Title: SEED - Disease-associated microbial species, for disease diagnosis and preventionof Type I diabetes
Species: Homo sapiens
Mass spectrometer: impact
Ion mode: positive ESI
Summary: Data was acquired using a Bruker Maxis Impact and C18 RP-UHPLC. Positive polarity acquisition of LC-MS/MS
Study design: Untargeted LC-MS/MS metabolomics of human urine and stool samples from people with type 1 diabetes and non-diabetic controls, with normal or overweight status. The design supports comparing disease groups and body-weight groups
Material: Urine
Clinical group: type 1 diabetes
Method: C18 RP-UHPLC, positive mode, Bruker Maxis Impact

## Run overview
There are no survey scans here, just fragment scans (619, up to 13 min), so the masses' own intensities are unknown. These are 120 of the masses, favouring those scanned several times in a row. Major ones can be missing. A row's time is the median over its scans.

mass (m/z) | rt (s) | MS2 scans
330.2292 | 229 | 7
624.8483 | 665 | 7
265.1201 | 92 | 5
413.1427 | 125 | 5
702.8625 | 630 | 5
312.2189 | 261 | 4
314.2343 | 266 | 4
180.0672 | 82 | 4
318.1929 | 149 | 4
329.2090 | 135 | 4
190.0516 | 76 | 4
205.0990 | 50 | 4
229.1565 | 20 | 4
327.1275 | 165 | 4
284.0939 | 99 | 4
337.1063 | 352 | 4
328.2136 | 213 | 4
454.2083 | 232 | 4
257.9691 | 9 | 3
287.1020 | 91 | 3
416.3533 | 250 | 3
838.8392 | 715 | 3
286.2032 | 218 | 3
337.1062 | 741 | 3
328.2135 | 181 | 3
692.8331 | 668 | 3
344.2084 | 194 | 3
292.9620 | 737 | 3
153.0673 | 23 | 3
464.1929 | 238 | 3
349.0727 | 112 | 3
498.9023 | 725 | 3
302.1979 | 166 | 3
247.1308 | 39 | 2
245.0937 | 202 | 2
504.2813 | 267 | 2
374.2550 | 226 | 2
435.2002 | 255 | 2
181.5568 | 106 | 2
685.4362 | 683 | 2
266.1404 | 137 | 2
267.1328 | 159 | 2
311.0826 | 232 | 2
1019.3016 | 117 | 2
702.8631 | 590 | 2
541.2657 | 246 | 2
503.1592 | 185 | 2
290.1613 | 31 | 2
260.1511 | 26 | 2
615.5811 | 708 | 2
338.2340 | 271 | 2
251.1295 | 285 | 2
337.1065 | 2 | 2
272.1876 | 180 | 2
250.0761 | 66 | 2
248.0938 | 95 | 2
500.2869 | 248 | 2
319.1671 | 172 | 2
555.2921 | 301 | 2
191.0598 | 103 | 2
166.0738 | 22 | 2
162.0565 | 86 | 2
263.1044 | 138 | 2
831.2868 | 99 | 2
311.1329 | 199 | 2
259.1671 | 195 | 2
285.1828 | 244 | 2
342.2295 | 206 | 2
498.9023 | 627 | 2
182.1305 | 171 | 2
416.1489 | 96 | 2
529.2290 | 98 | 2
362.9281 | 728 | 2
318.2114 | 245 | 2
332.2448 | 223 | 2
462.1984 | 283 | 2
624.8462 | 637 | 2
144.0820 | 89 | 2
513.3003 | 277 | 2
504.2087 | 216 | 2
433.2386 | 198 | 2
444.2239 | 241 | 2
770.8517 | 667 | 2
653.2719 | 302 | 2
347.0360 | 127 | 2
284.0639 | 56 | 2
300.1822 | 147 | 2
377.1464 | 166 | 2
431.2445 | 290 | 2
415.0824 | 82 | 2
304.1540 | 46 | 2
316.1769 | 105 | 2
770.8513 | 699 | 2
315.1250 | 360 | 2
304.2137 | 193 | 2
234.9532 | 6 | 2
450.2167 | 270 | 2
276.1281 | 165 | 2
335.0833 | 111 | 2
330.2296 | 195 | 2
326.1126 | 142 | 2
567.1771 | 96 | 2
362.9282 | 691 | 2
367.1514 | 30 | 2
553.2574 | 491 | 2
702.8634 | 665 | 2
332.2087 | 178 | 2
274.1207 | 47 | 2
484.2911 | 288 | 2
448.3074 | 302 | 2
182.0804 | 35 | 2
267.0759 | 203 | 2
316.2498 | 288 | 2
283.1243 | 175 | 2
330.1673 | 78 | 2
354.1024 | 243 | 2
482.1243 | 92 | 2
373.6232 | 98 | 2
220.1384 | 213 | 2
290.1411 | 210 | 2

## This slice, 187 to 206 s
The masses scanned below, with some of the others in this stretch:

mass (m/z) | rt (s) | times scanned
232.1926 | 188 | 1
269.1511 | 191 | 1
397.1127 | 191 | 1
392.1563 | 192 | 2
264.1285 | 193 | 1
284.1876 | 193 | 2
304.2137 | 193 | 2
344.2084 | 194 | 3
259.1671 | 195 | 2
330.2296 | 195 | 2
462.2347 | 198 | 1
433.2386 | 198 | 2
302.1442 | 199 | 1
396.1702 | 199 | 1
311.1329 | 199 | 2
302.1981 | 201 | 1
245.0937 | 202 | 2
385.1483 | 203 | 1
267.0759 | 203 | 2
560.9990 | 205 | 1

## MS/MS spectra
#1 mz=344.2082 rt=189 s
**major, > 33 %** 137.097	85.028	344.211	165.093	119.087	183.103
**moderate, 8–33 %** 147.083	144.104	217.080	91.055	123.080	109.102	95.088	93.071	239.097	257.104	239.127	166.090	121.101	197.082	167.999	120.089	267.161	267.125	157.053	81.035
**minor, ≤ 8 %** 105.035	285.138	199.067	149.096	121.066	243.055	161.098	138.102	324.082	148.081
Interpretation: acylcarnitine; CAR 10:2;O2; C17H29NO6; [M+H]+. The places of the oxygens and of any double bond are not determined.
Assigned peaks:
m/z 81.035 C5H5O+
m/z 85.028 C4H5O2+
m/z 91.055 C7H7+
m/z 93.071 C7H9+
m/z 105.035 C7H5O+
m/z 109.102 C8H13+
m/z 119.087 C9H11+
m/z 121.066 C8H9O+
m/z 121.101 C9H13+
m/z 137.097 C9H13O+
m/z 144.104 C7H14NO2+
m/z 149.096 C10H13O+
m/z 161.098 C11H13O+
m/z 165.093 C10H13O2+
m/z 183.103 C10H15O3+
m/z 197.082 C10H13O4+
m/z 257.104 C12H17O6+ loss of C5H13N
m/z 267.125 C14H19O5+
m/z 267.161 C15H23O4+ loss of C2H7NO2
m/z 344.211 C17H30NO6+ (precursor)

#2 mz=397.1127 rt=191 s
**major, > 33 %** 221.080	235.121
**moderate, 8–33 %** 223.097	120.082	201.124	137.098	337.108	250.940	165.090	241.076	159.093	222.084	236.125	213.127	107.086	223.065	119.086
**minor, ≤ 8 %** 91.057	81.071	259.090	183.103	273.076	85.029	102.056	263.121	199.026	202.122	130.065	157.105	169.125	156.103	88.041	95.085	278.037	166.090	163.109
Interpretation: Neutral losses: C6H8O6 to 221.080. By mass alone: 169.125 C10H17O2+, 163.109 C6H15N2O3+, 159.093 C10H11N2+, 137.098 C9H13O+, 120.082 C8H10N+, 119.086 C9H11+, 107.086 C8H11+, 102.056 C4H8NO2+, 88.041 C3H6NO2+, 85.029 C4H5O2+, 81.071 C6H9+. Often a marker: 120.082 (phenylalanine immonium); isomers are possible.

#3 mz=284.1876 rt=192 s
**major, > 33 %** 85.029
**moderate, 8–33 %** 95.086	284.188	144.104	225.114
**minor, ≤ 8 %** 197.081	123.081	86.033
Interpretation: Level 3: CAR 8:2 | C15H25NO4 | [M+H]+.
Assigned peaks:
m/z 85.029 C4H5O2+
m/z 95.086 C7H11+
m/z 123.081 C8H11O+
m/z 144.104 C7H14NO2+
m/z 225.114 C12H17O4+ loss of C3H9N
m/z 284.188 C15H26NO4+ (precursor)

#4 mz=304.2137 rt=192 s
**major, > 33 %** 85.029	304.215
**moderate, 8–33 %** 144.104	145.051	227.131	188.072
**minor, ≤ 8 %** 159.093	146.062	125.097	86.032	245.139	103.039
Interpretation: Level 3: CAR 8:0;O | C15H29NO5 | [M+H]+.
Assigned peaks:
m/z 85.029 C4H5O2+
m/z 103.039 C4H7O3+
m/z 125.097 C8H13O+
m/z 145.051 C6H9O4+
m/z 146.062 C9H8NO+
m/z 245.139 C12H21O5+ loss of C3H9N
m/z 304.215 C15H30NO5+ (precursor)

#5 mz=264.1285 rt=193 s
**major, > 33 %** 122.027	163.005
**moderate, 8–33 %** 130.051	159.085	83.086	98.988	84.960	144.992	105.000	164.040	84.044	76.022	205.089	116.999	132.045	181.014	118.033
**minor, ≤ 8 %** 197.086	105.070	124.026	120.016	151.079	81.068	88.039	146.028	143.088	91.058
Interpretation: Ion C11H22NO4S+, likely [M+H]+ of C11H21NO4S; structure open.
Assigned peaks:
m/z 76.022 C2H6NS+
m/z 83.086 C6H11+
m/z 84.044 C4H6NO+
m/z 88.039 C3H6NO2+
m/z 91.058 C4H11S+
m/z 105.000 C3H5O2S+
m/z 105.070 C8H9+
m/z 118.033 C4H8NOS+
m/z 122.027 C3H8NO2S+
m/z 130.051 C5H8NO3+
m/z 132.045 C8H6NO+
m/z 146.028 C5H8NO2S+
m/z 151.079 C6H15O2S+
m/z 159.085 C8H15OS+
m/z 164.040 C5H10NO3S+
m/z 197.086 C7H17O4S+ loss of C4H5N
Ranked candidates for C11H21NO4S [M+H]+:
CCCC(CCO)SCC(NC(C)=O)C(=O)O (10%)
not listed (90%)

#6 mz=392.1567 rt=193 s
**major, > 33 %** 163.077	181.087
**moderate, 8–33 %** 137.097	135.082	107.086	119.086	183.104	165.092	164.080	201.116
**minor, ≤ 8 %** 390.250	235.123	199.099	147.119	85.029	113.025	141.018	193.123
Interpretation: Ion C16H26NO10+, likely [M+NH4]+ of C16H22O10; structure open.
Assigned peaks:
m/z 85.029 C4H5O2+
m/z 107.086 C8H11+
m/z 113.025 C5H5O3+
m/z 119.086 C9H11+
m/z 135.082 C9H11O+
m/z 137.097 C9H13O+
m/z 141.018 C6H5O4+
m/z 163.077 C10H11O2+
m/z 165.092 C10H13O2+
m/z 181.087 C10H13O3+
m/z 183.104 C10H15O3+
m/z 193.123 C12H17O2+
m/z 199.099 C10H15O4+

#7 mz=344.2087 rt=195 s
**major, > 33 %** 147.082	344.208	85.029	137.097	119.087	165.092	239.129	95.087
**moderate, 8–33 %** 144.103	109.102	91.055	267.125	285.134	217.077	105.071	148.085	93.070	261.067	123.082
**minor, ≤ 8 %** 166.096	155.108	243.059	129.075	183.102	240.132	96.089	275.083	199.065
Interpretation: Lipid: CAR 10:2;O2 (C17H29NO6, [M+H]+).
Assigned peaks:
m/z 85.029 C4H5O2+
m/z 91.055 C7H7+
m/z 93.070 C7H9+
m/z 95.087 C7H11+
m/z 105.071 C8H9+
m/z 109.102 C8H13+
m/z 119.087 C9H11+
m/z 123.082 C8H11O+
m/z 137.097 C9H13O+
m/z 144.103 C7H14NO2+
m/z 147.082 C10H11O+
m/z 155.108 C9H15O2+
m/z 165.092 C10H13O2+
m/z 239.129 C13H19O4+
m/z 267.125 C14H19O5+
m/z 285.134 C14H21O6+ loss of C3H9N
m/z 344.208 C17H30NO6+ (precursor)

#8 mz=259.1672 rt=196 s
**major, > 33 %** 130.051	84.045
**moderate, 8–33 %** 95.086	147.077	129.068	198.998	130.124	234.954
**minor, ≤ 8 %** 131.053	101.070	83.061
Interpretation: [M+H]+ of C12H22N2O4; probably Gln-C7:0, CCCCCCC(=O)NC(CCC(N)=O)C(=O)O or a near isomer. Class: Carboxylic acids and derivatives.
Assigned peaks:
m/z 83.061 C4H7N2+
m/z 84.045 C4H6NO+
m/z 95.086 C7H11+
m/z 129.068 C5H9N2O2+
m/z 130.051 C5H8NO3+
m/z 130.124 C7H16NO+
m/z 147.077 C5H11N2O3+
Ranked candidates for C12H22N2O4 [M+H]+:
Gln-C7:0, CCCCCCC(=O)NC(CCC(N)=O)C(=O)O (19%)
4-methylhexanoylglutamine, CCC(C)CCC(=O)NC(CCC(N)=O)C(=O)O (14%)
CC(C)CCCC(=O)NC(CCC(N)=O)C(=O)O (in silico) (5%)
not listed (62%)

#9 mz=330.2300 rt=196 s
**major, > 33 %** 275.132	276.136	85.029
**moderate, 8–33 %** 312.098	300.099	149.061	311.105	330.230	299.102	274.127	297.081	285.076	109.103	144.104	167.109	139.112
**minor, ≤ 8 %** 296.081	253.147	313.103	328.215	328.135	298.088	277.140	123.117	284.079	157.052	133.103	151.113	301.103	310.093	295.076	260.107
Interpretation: CAR 10:1;O, C17H31NO5, [M+H]+; acylcarnitine by its class-specific fragments.
Assigned peaks:
m/z 85.029 C4H5O2+
m/z 109.103 C8H13+
m/z 123.117 C9H15+
m/z 133.103 C10H13+
m/z 139.112 C9H15O+
m/z 144.104 C7H14NO2+
m/z 149.061 C9H9O2+
m/z 151.113 C10H15O+
m/z 167.109 C10H15O2+
m/z 253.147 C14H21O4+
m/z 330.230 C17H32NO5+ (precursor)

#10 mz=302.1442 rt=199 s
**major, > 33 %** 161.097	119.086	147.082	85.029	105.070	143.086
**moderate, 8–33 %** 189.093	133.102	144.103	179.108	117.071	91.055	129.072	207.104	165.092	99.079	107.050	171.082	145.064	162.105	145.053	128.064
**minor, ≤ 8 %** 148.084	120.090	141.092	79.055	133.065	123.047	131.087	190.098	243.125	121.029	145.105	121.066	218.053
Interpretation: Best ion formula, uncertain: C14H24NO4S+.
Assigned peaks:
m/z 79.055 C6H7+
m/z 85.029 C4H5O2+
m/z 91.055 C7H7+
m/z 105.070 C8H9+
m/z 107.050 C7H7O+
m/z 117.071 C9H9+
m/z 119.086 C9H11+
m/z 121.029 C7H5O2+
m/z 121.066 C8H9O+
m/z 128.064 C10H8+•
m/z 129.072 C10H9+
m/z 131.087 C10H11+
m/z 133.065 C9H9O+
m/z 133.102 C10H13+
m/z 141.092 C8H13O2+
m/z 143.086 C11H11+
m/z 147.082 C10H11O+
m/z 161.097 C11H13O+
m/z 162.105 C11H14O+•
m/z 165.092 C10H13O2+
m/z 171.082 C12H11O+
m/z 179.108 C11H15O2+
m/z 189.093 C12H13O2+
m/z 207.104 C12H15O3+

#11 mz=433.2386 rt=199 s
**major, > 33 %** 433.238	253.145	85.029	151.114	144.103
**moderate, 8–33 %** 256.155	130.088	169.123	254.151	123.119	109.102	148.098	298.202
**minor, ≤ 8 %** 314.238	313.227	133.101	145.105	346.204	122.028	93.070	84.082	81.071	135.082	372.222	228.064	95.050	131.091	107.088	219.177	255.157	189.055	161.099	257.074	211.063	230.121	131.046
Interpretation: Best ion formula, uncertain: C20H37N2O6S+.
Assigned peaks:
m/z 81.071 C6H9+
m/z 84.082 C5H10N+
m/z 85.029 C4H5O2+
m/z 93.070 C7H9+
m/z 95.050 C6H7O+
m/z 109.102 C8H13+
m/z 122.028 C3H8NO2S+
m/z 123.119 C9H15+
m/z 130.088 C6H12NO2+
m/z 131.046 C4H7N2O3+
m/z 133.101 C10H13+
m/z 135.082 C9H11O+
m/z 144.103 C7H14NO2+
m/z 148.098 C6H14NO3+
m/z 151.114 C10H15O+
m/z 169.123 C10H17O2+
m/z 189.055 C11H9O3+
m/z 211.063 C10H11O5+
m/z 219.177 C15H23O+
m/z 253.145 C14H21O4+
m/z 256.155 C13H22NO4+
m/z 298.202 C16H28NO4+
m/z 346.204 C20H28NO4+
m/z 372.222 C19H34NO4S+ loss of CH3NO2
m/z 433.238 C20H37N2O6S+ (precursor)

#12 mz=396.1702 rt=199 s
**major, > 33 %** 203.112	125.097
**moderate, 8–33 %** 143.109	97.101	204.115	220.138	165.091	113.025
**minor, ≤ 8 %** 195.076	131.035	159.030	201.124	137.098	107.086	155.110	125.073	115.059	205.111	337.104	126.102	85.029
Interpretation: Best ion formula, uncertain: C16H30NO8S+. A better scan would help confirm this.
Assigned peaks:
m/z 85.029 C4H5O2+
m/z 97.101 C7H13+
m/z 107.086 C8H11+
m/z 113.025 C5H5O3+
m/z 115.059 C6H11S+
m/z 125.097 C8H13O+
m/z 131.035 C5H7O4+
m/z 143.109 C8H15O2+
m/z 159.030 C6H7O5+
m/z 165.091 C10H13O2+
m/z 203.112 C10H19O2S+
m/z 220.138 C10H22NO2S+

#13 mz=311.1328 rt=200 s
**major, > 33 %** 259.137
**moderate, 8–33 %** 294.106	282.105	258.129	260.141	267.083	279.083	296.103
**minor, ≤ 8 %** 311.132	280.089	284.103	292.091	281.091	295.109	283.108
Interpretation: Likely Desloratadine, Clc1ccc2c(c1)CCc1cccnc1C2=C1CCNCC1 (C19H19ClN2, [M+H]+).
Assigned peaks:
m/z 259.137 C19H17N+•
m/z 267.083 C17H14ClN+•
m/z 279.083 C18H14ClN+•
m/z 282.105 C18H17ClN+ loss of CH3N
m/z 294.106 C19H17ClN+ loss of NH3
m/z 311.132 C19H20ClN2+ (precursor)
Ranked candidates for C19H19ClN2 [M+H]+:
Desloratadine, Clc1ccc2c(c1)CCc1cccnc1C2=C1CCNCC1 (83%)
Clc1ccc2c(c1)CCc1ccncc1C2=C1CCNCC1 (4%)
not listed (13%)

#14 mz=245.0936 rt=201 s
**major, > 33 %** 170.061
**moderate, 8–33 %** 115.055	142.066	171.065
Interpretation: Ion C13H13N2O3+, likely [M+H]+ of C13H12N2O3; structure open. Class: Carboxylic acids and derivatives.
Assigned peaks:
m/z 115.055 C9H7+
m/z 142.066 C10H8N+
m/z 170.061 C11H8NO+ loss of C2H5NO2

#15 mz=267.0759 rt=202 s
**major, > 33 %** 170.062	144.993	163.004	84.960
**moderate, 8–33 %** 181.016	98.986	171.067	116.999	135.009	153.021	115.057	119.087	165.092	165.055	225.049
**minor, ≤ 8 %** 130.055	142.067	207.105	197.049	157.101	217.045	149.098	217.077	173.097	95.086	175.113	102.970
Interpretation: Comes out with scan 14, and together they fit one molecule, C13H12N2O3, as [M+H]+ there and [M+Na]+ here. So this ion is probably C13H12N2NaO3+.
Assigned peaks:
m/z 119.087 C9H11+
m/z 142.067 C10H8N+
m/z 165.055 C9H9O3+
m/z 170.062 C11H8NO+ loss of C2H4NNaO2
Ranked candidates for C13H12N2O3 [M+Na]+:
Indolyl-3-acryloylglycine, O=C(O)CNC(=O)C=Cc1c[nH]c2ccccc12 (49%)
2-[3-(1H-indol-2-yl)prop-2-enoylamino]acetic acid, O=C(O)CNC(=O)C=Cc1cc2ccccc2[nH]1 (18%)
not listed (33%)

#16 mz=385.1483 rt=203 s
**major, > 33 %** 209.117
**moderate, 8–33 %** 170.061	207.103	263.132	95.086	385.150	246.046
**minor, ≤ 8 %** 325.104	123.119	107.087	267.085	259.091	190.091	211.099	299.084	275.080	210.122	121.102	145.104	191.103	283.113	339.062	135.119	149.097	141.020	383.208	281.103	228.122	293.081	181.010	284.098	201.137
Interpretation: Best ion formula, uncertain: C16H26NaO9+. A better scan would help confirm this.
Assigned peaks:
m/z 95.086 C7H11+
m/z 107.087 C8H11+
m/z 121.102 C9H13+
m/z 141.020 C6H5O4+
m/z 149.097 C10H13O+
m/z 207.103 C12H15O3+
m/z 209.117 C10H18NaO3+
m/z 211.099 C11H15O4+
m/z 263.132 C15H19O4+
m/z 267.085 C11H16NaO6+
m/z 385.150 C16H26NaO9+ (precursor)

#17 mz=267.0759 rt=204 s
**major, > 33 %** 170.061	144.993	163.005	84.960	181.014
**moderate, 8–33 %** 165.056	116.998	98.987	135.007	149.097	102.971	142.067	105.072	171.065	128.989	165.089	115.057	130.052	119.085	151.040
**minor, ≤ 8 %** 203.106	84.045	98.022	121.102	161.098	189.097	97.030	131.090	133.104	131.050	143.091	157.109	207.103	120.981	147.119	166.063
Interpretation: Appears at about the same time as scan 14, and the two masses fit one molecule, C13H12N2O3, as [M+H]+ there and [M+Na]+ here. That would make the ion C13H12N2NaO3+.
Assigned peaks:
m/z 84.045 C4H6NO+
m/z 97.030 C5H5O2+
m/z 98.022 C2H5NNaO2+
m/z 105.072 C8H9+
m/z 131.050 C9H7O+
m/z 135.007 C5H4NaO3+
m/z 142.067 C10H8N+
m/z 151.040 C8H7O3+
m/z 165.056 C9H9O3+
m/z 166.063 C10H9NNa+
m/z 170.061 C11H8NO+ loss of C2H4NNaO2
Ranked candidates for C13H12N2O3 [M+Na]+:
Indolyl-3-acryloylglycine, O=C(O)CNC(=O)C=Cc1c[nH]c2ccccc12 (49%)
2-[3-(1H-indol-2-yl)prop-2-enoylamino]acetic acid, O=C(O)CNC(=O)C=Cc1cc2ccccc2[nH]1 (18%)
not listed (33%)

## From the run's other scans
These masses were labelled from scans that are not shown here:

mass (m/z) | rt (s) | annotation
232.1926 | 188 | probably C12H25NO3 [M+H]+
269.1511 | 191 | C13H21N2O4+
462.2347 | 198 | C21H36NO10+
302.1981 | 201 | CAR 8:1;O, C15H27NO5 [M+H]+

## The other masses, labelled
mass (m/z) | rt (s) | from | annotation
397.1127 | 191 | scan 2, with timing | probably [M+Na]+ of the molecule that gives 392.1563 (C16H22O10)
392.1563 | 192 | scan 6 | probably C16H22O10 [M+NH4]+
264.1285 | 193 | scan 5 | probably C11H21NO4S [M+H]+
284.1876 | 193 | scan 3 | CAR 8:2, C15H25NO4 [M+H]+
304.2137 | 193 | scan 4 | CAR 8:0;O, C15H29NO5 [M+H]+
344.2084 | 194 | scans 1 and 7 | CAR 10:2;O2, C17H29NO6 [M+H]+
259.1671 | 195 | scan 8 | likely Gln-C7:0 or an isomer, C12H22N2O4 [M+H]+
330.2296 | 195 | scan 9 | CAR 10:1;O, C17H31NO5 [M+H]+
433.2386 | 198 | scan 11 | tentatively C20H37N2O6S+
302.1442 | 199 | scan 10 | tentatively C14H24NO4S+
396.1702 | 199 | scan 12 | tentatively C16H30NO8S+
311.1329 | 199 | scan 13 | likely Desloratadine, C19H19ClN2 [M+H]+
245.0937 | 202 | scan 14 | probably C13H12N2O3 [M+H]+
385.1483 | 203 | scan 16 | tentatively C16H26NaO9+
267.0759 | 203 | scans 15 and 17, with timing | probably [M+Na]+ of the molecule that gives 245.0937 (C13H12N2O3)
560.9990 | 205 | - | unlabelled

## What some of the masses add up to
- At 192 s, 2 masses probably come from one molecule, C16H22O10: 392.1563 [M+NH4]+ and 397.1127 [M+Na]+.
- At 202 s, 2 masses probably come from one molecule, C13H12N2O3: 245.0937 [M+H]+ and 267.0759 [M+Na]+.